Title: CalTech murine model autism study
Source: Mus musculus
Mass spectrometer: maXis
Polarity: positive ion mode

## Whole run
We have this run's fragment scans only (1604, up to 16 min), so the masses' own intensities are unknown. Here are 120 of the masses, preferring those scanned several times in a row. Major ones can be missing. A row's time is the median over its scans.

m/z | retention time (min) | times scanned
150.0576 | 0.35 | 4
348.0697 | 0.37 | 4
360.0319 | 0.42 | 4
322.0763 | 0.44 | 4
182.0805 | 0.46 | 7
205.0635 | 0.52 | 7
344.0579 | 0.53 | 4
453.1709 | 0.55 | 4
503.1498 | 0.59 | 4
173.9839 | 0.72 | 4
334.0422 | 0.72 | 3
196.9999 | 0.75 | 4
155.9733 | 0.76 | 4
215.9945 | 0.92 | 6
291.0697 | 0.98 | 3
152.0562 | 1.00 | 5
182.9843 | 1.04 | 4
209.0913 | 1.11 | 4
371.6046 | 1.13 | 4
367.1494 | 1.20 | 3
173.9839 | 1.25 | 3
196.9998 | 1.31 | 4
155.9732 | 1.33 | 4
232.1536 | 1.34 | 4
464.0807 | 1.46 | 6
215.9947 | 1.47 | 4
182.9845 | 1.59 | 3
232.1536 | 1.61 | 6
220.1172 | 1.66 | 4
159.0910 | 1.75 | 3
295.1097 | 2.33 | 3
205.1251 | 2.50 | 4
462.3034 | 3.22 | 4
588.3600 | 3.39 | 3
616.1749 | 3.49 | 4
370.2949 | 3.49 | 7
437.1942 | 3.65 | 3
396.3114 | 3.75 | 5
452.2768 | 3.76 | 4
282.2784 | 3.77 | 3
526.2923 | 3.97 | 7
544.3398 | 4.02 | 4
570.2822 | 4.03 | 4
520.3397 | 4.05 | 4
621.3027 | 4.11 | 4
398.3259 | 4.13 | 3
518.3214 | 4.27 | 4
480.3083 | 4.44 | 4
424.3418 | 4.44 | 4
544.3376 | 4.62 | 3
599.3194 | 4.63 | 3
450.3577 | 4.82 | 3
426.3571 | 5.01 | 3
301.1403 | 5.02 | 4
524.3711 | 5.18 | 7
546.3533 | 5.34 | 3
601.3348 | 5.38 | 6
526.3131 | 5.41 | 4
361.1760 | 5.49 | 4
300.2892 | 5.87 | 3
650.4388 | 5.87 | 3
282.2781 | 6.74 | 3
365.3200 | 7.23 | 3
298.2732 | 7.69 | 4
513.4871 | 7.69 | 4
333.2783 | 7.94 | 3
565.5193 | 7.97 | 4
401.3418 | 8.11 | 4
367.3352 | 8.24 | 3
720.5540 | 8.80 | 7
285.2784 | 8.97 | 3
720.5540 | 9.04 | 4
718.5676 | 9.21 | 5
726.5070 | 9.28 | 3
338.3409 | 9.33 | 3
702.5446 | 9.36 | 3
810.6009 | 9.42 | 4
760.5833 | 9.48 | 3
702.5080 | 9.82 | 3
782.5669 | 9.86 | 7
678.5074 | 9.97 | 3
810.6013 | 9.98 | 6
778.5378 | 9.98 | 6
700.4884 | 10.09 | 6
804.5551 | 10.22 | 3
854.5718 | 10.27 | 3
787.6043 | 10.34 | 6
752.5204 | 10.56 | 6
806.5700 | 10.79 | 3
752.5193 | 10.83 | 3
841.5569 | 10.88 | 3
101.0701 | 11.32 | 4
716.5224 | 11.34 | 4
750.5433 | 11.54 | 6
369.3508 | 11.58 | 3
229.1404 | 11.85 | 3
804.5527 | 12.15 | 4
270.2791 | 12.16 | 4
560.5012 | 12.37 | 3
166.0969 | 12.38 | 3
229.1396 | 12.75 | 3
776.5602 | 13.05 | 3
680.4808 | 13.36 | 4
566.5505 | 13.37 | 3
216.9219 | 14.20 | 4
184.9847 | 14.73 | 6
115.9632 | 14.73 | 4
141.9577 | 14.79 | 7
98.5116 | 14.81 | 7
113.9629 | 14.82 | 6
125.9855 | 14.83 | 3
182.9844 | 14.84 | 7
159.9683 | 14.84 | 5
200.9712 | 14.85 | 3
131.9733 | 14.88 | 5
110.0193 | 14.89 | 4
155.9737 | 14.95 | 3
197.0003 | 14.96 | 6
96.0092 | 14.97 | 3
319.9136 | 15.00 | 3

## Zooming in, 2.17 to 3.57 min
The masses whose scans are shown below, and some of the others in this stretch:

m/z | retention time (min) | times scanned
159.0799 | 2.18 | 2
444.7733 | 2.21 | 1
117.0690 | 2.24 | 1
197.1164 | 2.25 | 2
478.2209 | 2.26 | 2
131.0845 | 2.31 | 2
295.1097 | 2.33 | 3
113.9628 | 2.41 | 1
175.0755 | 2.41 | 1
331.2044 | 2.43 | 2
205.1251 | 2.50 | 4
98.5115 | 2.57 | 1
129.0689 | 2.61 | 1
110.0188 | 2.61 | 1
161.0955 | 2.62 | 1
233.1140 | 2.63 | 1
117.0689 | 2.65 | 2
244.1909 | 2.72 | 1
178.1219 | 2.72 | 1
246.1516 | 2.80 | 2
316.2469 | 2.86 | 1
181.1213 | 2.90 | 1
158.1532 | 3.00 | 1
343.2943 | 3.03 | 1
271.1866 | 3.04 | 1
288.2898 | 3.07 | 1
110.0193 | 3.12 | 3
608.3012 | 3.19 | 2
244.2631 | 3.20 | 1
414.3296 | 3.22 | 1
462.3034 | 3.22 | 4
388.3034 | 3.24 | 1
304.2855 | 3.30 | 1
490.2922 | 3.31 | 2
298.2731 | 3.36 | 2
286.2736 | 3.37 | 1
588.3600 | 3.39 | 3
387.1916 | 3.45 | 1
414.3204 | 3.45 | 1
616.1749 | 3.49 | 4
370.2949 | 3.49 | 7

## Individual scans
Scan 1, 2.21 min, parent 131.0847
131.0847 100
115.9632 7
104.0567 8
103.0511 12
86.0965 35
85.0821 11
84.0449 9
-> No annotation.

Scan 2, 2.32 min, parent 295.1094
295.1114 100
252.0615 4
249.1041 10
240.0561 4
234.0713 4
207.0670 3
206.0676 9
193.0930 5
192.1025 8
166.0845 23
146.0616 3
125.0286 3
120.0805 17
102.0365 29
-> Ion C14H19N2O3S+, likely [M+H]+ of C14H18N2O3S; structure open. This scan alone may not settle the call.
Peak assignments:
102.0365: C4H8NS+
120.0805: C8H10N+
125.0286: C6H7NS+•
166.0845: C9H12NO2+
206.0676: C10H10N2O3+•
234.0713: C13H14O2S+•
240.0561: C10H12N2O3S+•
249.1041: C13H17N2OS+ (loss of CH2O2)
295.1114: precursor

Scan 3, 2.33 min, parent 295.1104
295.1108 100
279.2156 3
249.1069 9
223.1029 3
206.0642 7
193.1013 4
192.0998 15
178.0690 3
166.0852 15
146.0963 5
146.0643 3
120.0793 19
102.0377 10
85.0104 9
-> Ion C14H19N2O3S+, likely [M+H]+ of C14H18N2O3S; structure open. This scan alone may not settle the call.
Peak assignments:
85.0104: C4H5S+
102.0377: C4H8NS+
120.0793: C8H10N+
146.0963: C10H12N+
166.0852: C9H12NO2+
223.1029: C12H17NOS+•
295.1108: precursor

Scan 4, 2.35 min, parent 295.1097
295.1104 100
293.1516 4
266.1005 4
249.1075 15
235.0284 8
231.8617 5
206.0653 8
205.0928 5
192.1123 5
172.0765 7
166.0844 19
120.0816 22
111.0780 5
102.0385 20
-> Tentative composition C14H19N2O3S+. This scan alone may not settle the call.

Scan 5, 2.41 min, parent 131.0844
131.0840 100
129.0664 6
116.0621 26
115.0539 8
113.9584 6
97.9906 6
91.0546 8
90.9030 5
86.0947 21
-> Low-mass fragments fit 115.0539 C9H7+, 91.0546 C7H7+.

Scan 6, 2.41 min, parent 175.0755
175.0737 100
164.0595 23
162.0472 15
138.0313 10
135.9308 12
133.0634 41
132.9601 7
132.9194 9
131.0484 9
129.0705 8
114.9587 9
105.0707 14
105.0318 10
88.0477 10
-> Tentative composition C11H11O2+.

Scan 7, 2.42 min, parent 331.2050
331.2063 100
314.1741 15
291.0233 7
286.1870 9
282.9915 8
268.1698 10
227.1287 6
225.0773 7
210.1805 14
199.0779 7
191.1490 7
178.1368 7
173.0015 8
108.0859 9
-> No confident match or formula.

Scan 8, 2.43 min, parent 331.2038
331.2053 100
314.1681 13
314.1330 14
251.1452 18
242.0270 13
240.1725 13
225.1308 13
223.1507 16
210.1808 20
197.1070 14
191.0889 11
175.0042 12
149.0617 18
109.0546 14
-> The ion is C16H31N2O3S+. This scan alone may not settle the call.

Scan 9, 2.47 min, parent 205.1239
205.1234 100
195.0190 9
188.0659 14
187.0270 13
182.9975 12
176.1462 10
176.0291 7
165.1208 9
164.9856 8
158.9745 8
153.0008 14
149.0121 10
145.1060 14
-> Tentative composition C10H21O2S+. This scan alone may not settle the call.

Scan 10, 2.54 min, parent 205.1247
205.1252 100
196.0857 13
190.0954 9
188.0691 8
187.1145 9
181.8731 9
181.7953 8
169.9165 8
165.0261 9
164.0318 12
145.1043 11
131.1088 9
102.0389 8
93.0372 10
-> Tentative composition C10H21O2S+. This scan alone may not settle the call.

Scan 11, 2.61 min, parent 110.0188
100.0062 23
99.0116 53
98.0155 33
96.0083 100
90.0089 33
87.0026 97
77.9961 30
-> Likely inorganic or metal-containing ion.

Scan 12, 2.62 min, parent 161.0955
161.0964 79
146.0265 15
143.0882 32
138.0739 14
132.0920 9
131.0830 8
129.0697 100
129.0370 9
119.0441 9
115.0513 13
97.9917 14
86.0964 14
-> Precursor loses CH4O to 129.0697. Low-mass fragments fit 129.0697 C10H9+, 86.0964 C5H12N+.

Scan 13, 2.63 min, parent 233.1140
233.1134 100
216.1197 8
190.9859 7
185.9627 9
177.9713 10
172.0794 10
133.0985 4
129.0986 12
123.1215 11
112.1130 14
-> Tentative composition C12H18NaO3+. This ion alone may not settle the call.

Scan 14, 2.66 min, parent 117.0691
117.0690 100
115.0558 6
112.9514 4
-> The ion is C9H9+. This scan alone may not settle the call.

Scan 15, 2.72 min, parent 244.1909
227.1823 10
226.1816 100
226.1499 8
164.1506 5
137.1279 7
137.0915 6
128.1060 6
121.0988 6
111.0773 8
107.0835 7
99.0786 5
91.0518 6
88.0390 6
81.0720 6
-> The ion is C13H26NO3+.

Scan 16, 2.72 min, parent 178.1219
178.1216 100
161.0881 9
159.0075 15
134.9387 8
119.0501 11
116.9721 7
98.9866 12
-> Tentative composition C11H16NO+. This scan alone may not settle the call.

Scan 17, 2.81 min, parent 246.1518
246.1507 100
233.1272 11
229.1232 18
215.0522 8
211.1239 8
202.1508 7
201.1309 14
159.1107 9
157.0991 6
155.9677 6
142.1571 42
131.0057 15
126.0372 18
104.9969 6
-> Tentative composition C12H24NO2S+. This scan alone may not settle the call.

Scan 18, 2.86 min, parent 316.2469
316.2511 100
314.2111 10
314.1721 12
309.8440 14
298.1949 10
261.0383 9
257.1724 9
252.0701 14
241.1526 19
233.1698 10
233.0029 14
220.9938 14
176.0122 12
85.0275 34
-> Precursor loses C3H9N to 257.1724. Low-mass fragments fit 85.0275 C4H5O2+.

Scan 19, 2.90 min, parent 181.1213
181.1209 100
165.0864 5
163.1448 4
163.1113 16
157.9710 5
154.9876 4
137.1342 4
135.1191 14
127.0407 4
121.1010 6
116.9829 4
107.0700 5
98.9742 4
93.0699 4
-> Ion C11H17O2+, likely [M+H]+ of C11H16O2; structure open.

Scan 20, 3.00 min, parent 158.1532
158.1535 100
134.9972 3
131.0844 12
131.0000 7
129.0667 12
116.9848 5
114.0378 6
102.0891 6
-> Tentative composition C9H20NO+. This scan alone may not settle the call.

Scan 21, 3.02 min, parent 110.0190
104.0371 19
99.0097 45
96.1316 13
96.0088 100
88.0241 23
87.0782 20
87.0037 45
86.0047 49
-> Likely inorganic or metal-containing ion. This scan alone may not settle the call.

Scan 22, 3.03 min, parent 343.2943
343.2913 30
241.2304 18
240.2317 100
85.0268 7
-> The ion is C19H39N2O3+. This scan alone may not settle the call.
Peak assignments:
240.2317: C15H30NO+
343.2913: precursor

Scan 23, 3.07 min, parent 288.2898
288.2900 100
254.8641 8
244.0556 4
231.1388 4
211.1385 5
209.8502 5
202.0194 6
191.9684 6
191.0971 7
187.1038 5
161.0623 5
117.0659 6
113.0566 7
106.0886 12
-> Tentative composition C17H38NO2+. This scan alone may not settle the call.

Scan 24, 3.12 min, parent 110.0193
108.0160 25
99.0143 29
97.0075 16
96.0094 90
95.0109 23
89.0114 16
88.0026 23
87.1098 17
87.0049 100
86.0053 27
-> Likely inorganic or metal-containing ion.

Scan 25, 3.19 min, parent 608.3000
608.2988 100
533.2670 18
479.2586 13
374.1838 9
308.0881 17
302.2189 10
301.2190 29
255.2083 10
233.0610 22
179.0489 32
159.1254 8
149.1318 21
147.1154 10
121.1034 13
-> [M+H-H2O]+ of C30H47N3O9S; a weak lead is LTC4, CCCCCC=CCC=CC=CC=CC(SCC(NC(=O)CCC(N)C(=O)O)C(=O)NCC(=O)O)C(O)CCCC(=O)O or something close to it. Class: Carboxylic acids and derivatives.
Peak assignments:
147.1154: C11H15+
149.1318: C11H17+
179.0489: C13H7O+
233.0610: C13H13O2S+
255.2083: C19H27+
301.2190: C17H33O2S+
374.1838: C14H32NO8S+
533.2670: C28H41N2O6S+ (loss of C2H5NO2)
608.2988: precursor

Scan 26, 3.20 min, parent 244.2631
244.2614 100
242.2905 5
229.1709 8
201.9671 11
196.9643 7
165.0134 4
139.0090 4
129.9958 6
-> Tentative composition C15H34NO+.

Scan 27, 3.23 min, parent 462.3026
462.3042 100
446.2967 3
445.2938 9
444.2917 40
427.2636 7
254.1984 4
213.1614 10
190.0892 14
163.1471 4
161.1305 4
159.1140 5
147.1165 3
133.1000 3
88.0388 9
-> Tentative composition C27H44NO3S+.
Peak assignments:
88.0388: C3H6NO2+
133.1000: C10H13+
147.1165: C11H15+
163.1471: C12H19+
190.0892: C8H16NO2S+
427.2636: C27H39O2S+ (loss of H2O + NH3)
444.2917: C27H42NO2S+ (loss of H2O)
462.3042: precursor

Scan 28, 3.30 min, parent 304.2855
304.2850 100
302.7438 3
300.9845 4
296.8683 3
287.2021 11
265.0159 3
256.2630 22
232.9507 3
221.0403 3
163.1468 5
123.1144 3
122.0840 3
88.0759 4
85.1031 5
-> Tentative composition C17H38NO3+. This scan alone may not settle the call.

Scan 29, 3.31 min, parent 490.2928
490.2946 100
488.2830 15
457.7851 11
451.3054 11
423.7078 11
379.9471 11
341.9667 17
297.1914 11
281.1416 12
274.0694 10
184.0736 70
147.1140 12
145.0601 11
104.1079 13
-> Level 3: LPC 16:3 | C24H44NO7P | [M+H]+.
Peak assignments:
184.0736: C5H15NO4P+
297.1914: C16H27NO4+•
490.2946: precursor

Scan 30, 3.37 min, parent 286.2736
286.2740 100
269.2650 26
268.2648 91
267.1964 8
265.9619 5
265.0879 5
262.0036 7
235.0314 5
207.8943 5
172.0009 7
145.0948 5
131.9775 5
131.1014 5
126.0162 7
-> Tentative composition C17H36NO2+.

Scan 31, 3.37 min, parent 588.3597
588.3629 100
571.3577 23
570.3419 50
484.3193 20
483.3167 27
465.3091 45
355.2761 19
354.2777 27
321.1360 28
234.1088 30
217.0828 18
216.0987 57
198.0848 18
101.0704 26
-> Low-mass fragments fit 101.0704 C4H9N2O+.

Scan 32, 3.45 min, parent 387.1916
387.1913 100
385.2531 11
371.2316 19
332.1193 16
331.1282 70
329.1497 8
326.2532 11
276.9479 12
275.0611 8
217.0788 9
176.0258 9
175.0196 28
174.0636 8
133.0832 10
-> [M+H]+ of C21H26N2O5; a weak lead is C#CCCCCC(=O)NC(=O)CC(NC(=O)CCc1ccc(C)cc1)C(=O)O or something close to it.

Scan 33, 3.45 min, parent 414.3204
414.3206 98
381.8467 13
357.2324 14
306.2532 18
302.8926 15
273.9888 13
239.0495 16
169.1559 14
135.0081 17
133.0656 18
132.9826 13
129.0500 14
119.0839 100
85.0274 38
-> Low-mass fragments fit 85.0274 C4H5O2+.

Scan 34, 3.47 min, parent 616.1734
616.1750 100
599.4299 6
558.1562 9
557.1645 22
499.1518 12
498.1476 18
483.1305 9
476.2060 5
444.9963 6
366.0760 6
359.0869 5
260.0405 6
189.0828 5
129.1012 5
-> Unassigned.

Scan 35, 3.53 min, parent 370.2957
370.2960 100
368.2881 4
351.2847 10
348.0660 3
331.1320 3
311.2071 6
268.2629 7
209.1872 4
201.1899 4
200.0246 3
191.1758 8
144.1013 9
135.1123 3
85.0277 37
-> The ion is C21H40NO4+.
Peak assignments:
85.0277: C4H5O2+
144.1013: C7H14NO2+
268.2629: C17H34NO+
370.2960: precursor

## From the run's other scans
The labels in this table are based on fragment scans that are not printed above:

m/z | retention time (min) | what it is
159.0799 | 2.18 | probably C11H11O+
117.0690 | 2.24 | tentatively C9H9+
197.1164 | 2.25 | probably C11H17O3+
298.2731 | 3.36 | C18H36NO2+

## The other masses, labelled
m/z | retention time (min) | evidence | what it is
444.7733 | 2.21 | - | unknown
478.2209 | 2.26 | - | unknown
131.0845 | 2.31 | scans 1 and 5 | unknown
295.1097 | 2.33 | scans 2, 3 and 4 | probably C14H18N2O3S [M+H]+
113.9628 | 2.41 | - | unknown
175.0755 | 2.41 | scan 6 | tentatively C11H11O2+
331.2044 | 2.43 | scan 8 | probably C16H31N2O3S+
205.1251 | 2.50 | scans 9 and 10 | tentatively C10H21O2S+
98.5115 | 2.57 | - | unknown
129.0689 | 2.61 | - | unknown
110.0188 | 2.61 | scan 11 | probably an inorganic or metal-containing ion
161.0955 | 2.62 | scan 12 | unknown
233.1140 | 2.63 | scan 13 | tentatively C12H18NaO3+
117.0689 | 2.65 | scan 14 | probably C9H9+
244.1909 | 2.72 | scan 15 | probably C13H26NO3+
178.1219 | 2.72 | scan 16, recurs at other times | tentatively C11H16NO+ (perhaps background, or a peak's tail)
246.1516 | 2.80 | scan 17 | tentatively C12H24NO2S+
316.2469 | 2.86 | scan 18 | unknown
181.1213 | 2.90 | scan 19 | probably C11H16O2 [M+H]+
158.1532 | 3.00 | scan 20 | tentatively C9H20NO+
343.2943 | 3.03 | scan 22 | probably C19H39N2O3+
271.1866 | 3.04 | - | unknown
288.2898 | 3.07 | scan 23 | tentatively C17H38NO2+
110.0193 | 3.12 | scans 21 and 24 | probably an inorganic or metal-containing ion
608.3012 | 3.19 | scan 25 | tentatively LTC4 or an isomer, C30H47N3O9S [M+H-H2O]+
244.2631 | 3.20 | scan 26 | tentatively C15H34NO+
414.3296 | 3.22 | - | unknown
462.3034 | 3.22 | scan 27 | tentatively C27H44NO3S+
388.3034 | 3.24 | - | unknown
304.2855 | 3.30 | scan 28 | tentatively C17H38NO3+
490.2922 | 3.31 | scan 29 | LPC 16:3, C24H44NO7P [M+H]+
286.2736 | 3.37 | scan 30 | tentatively C17H36NO2+
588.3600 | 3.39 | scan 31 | unknown
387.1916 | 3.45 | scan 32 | tentatively C#CCCCCC(=O)NC(=O)CC(NC(=O)CCc1ccc(C)cc1)C(=O)O or an isomer, C21H26N2O5 [M+H]+
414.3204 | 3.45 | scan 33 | unknown
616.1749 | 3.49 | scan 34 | unknown
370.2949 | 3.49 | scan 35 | C21H40NO4+